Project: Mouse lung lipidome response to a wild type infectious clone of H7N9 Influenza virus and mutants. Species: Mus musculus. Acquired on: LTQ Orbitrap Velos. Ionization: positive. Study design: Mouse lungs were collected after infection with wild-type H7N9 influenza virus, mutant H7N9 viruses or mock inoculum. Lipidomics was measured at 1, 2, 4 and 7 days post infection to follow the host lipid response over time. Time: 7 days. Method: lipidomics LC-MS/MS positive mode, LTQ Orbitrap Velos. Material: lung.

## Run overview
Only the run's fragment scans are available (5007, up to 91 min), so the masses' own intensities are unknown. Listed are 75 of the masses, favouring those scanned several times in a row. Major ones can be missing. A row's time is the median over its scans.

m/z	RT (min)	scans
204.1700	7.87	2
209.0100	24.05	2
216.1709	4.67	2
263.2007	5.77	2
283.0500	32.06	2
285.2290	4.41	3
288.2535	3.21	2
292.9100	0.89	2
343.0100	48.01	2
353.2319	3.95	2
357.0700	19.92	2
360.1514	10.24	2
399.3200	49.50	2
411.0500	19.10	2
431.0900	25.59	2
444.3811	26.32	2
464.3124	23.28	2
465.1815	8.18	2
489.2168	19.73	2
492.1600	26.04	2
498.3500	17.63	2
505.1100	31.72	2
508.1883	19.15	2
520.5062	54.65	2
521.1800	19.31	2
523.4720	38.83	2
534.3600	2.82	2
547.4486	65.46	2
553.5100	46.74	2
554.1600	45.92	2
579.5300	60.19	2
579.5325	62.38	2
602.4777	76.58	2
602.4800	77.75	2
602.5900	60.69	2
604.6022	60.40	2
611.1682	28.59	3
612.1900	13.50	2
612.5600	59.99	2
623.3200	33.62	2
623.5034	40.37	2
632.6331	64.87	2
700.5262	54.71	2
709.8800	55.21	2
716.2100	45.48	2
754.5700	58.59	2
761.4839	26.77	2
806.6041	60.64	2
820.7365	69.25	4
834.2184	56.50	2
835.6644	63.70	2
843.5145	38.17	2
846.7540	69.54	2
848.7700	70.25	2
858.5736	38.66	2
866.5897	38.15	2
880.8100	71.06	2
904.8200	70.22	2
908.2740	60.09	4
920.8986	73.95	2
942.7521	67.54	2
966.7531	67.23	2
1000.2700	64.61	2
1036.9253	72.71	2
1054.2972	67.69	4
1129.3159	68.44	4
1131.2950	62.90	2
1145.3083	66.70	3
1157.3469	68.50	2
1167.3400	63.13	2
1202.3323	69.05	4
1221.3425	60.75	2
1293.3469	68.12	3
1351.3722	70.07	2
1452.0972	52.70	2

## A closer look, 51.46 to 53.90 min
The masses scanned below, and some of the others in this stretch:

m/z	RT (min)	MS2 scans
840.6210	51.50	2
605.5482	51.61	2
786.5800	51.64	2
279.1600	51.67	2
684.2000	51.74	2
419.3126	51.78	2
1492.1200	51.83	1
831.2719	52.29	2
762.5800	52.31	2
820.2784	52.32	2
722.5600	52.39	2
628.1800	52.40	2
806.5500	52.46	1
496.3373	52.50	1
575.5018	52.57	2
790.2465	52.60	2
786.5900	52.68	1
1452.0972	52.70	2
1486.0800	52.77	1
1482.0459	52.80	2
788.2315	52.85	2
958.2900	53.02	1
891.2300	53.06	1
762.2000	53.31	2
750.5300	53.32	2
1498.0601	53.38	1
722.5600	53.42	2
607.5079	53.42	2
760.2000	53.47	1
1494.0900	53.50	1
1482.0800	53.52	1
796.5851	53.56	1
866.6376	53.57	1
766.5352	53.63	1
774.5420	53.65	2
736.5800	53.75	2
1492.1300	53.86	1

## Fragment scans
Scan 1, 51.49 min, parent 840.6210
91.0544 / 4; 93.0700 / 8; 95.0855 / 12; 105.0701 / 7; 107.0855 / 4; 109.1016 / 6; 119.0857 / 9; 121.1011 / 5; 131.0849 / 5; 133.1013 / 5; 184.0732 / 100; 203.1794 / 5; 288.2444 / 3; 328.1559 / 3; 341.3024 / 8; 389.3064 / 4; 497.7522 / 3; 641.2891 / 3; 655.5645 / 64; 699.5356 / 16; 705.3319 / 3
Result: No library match. Formula: undetermined. Low-mass fragments fit 131.0849 C10H11+, 119.0857 C9H11+, 109.1016 C8H13+, 105.0701 C8H9+, 95.0855 C7H11+, 93.0700 C7H9+.

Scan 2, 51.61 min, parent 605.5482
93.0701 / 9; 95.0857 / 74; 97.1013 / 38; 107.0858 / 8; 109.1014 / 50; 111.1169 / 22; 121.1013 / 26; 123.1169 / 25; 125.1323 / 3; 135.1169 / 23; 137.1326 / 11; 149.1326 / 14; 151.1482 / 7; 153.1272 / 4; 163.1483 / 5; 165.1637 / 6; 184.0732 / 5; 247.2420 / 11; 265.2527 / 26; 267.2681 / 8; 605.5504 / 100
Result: C39H73O4+; most likely C39H74O5 as [M+H-H2O]+. No structure assigned. Likely class: Glycerolipids.
Peak formulas, by exact mass: 605.5504 C39H73O4+ (precursor); 267.2681 C18H35O+; 265.2527 C18H33O+; 247.2420 C18H31+; 165.1637 C12H21+; 163.1483 C12H19+; 153.1272 C10H17O+; 151.1482 C11H19+; 149.1326 C11H17+; 137.1326 C10H17+; 135.1169 C10H15+; 125.1323 C9H17+; 123.1169 C9H15+; 121.1013 C9H13+; 111.1169 C8H15+; 109.1014 C8H13+; 107.0858 C8H11+; 97.1013 C7H13+; 95.0857 C7H11+; 93.0701 C7H9+

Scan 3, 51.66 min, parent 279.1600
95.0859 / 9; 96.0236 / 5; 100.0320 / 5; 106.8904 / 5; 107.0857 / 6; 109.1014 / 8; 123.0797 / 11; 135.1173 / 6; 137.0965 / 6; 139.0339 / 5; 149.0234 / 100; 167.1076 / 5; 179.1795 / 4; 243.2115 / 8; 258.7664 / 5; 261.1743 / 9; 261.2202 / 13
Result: C16H23O4+; most likely C16H22O4 as [M+H]+. No structure assigned. Likely class: Benzene and substituted derivatives.
Chance of each structure for C16H22O4 [M+H]+: Dibutyl phthalate, CCCCOC(=O)c1ccccc1C(=O)OCCCC: 0.10; something else: 0.90
Peak formulas, by exact mass: 179.1795 C13H23+ (loss of C3O4); 167.1076 C10H15O2+; 149.0234 C8H5O3+; 137.0965 C9H13O+; 135.1173 C10H15+; 123.0797 C8H11O+; 109.1014 C8H13+; 107.0857 C8H11+; 95.0859 C7H11+

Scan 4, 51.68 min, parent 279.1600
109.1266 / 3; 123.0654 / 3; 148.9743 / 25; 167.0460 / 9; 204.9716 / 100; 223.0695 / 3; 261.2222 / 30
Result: Tentative composition C16H23O4+. A better scan would help confirm this. Much of the strong signal is not assigned to this ion.

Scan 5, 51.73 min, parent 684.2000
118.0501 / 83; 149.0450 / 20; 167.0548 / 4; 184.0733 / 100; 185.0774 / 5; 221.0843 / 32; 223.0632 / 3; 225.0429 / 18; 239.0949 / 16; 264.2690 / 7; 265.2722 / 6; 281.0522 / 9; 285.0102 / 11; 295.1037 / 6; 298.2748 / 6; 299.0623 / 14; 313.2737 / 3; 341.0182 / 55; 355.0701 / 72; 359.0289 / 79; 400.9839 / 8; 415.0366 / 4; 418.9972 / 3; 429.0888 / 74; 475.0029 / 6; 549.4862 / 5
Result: Reads as siloxane background ion.

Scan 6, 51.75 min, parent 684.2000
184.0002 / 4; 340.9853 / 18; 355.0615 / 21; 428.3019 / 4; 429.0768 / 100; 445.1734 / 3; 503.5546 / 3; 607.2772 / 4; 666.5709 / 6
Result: Reads as siloxane background ion. A better scan would help confirm this.

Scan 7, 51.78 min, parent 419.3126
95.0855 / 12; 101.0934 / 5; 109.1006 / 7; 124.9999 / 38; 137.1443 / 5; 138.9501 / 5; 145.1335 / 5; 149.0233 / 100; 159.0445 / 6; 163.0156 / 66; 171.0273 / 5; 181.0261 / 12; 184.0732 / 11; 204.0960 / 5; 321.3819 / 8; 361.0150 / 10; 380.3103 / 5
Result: Tentative composition C26H43O4+.

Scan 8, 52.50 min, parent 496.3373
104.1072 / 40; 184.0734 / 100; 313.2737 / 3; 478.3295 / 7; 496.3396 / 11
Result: Level 3: LPC 16:0 | C24H50NO7P | [M+H]+.
Peak formulas, by exact mass: 496.3396 C24H51NO7P+ (precursor); 478.3295 C24H49NO6P+ (loss of H2O); 184.0734 C5H15NO4P+; 104.1072 C5H14NO+

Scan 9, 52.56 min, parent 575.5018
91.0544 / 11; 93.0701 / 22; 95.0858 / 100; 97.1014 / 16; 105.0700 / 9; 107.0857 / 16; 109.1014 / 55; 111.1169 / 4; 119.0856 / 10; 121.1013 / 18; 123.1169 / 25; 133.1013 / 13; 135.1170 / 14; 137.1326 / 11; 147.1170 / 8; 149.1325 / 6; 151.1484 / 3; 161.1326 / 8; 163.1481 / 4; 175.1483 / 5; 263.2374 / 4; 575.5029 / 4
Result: C37H67O4+; most likely C37H68O5 as [M+H-H2O]+. No structure assigned. Likely class: Glycerolipids.
Peak formulas, by exact mass: 575.5029 C37H67O4+ (precursor); 175.1483 C13H19+; 163.1481 C12H19+; 161.1326 C12H17+; 149.1325 C11H17+; 147.1170 C11H15+; 137.1326 C10H17+; 135.1170 C10H15+; 133.1013 C10H13+; 123.1169 C9H15+; 121.1013 C9H13+; 119.0856 C9H11+; 111.1169 C8H15+; 109.1014 C8H13+; 107.0857 C8H11+; 105.0700 C8H9+; 97.1014 C7H13+; 95.0858 C7H11+; 93.0701 C7H9+; 91.0544 C7H7+

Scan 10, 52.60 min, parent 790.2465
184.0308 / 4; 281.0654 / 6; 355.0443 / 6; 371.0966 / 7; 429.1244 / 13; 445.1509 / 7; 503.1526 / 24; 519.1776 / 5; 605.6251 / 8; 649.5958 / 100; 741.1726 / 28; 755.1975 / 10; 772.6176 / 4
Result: Reads as siloxane background ion. A better scan would help confirm this.

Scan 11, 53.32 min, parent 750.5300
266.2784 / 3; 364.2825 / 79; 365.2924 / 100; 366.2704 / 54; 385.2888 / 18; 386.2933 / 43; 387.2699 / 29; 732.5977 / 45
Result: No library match. Candidate ion formulas, none certain: C39H77NO10P+ 0.20.

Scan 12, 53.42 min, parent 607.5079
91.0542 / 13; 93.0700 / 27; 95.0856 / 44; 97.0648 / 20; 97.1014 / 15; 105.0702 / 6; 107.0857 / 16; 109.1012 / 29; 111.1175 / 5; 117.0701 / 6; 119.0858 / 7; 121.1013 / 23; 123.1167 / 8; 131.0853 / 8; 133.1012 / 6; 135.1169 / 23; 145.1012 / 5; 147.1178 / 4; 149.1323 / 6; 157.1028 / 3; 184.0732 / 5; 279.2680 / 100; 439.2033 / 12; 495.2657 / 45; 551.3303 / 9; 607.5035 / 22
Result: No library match. Formula: undetermined. Low-mass fragments fit 149.1323 C11H17+, 135.1169 C10H15+, 133.1012 C10H13+, 131.0853 C10H11+, 123.1167 C9H15+, 121.1013 C9H13+, 119.0858 C9H11+, 117.0701 C9H9+, 109.1012 C8H13+, 107.0857 C8H11+, 105.0702 C8H9+, 97.1014 C7H13+, 95.0856 C7H11+, 93.0700 C7H9+, 91.0542 C7H7+.

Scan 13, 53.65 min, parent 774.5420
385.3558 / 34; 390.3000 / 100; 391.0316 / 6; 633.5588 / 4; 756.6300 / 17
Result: Tentative composition C45H77NO7P+. A better scan would help confirm this.
Peak formulas, by exact mass: 633.5588 C44H73O2+; 390.3000 C24H40NO3+

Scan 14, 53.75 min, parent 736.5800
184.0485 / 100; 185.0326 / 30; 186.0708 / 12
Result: Tentative composition C40H83NO8P+. A better scan would help confirm this.

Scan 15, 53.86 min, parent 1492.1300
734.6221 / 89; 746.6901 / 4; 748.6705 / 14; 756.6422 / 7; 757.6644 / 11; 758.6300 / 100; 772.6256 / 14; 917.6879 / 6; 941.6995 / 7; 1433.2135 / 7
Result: Tentative composition C82H161N2O16P2+. Another ion of the same compound would help confirm this. Much of the strong signal is not assigned to this ion.

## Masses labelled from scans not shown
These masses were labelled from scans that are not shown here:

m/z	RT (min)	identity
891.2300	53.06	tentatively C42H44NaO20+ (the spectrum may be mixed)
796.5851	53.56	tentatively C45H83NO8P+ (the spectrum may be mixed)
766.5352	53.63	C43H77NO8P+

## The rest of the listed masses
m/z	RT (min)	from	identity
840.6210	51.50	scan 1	unlabelled
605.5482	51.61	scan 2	probably C39H74O5 [M+H-H2O]+
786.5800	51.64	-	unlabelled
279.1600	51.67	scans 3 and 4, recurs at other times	probably C16H22O4 [M+H]+ (perhaps background, or a peak's tail)
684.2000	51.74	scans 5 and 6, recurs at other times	probably a siloxane background ion (perhaps background, or a peak's tail)
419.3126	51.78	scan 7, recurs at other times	tentatively C26H43O4+ (perhaps background, or a peak's tail)
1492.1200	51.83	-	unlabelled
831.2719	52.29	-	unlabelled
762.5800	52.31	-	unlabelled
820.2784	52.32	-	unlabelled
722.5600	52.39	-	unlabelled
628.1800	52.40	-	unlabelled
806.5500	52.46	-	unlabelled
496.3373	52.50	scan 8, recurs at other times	LPC 16:0, C24H50NO7P [M+H]+ (perhaps background, or a peak's tail)
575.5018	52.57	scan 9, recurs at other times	probably C37H68O5 [M+H-H2O]+ (perhaps background, or a peak's tail)
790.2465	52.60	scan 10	probably a siloxane background ion
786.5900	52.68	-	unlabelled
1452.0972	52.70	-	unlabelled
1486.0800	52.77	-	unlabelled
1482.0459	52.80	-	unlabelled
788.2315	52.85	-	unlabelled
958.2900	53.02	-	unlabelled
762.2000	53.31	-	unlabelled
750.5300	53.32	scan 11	unlabelled
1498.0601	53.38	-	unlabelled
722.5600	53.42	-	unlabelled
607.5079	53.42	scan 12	unlabelled
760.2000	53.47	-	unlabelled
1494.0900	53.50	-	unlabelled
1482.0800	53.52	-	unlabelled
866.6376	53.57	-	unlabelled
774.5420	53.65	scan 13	tentatively C45H77NO7P+
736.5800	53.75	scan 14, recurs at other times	tentatively C40H83NO8P+ (perhaps background, or a peak's tail)
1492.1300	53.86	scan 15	tentatively C82H161N2O16P2+ (the spectrum may be mixed)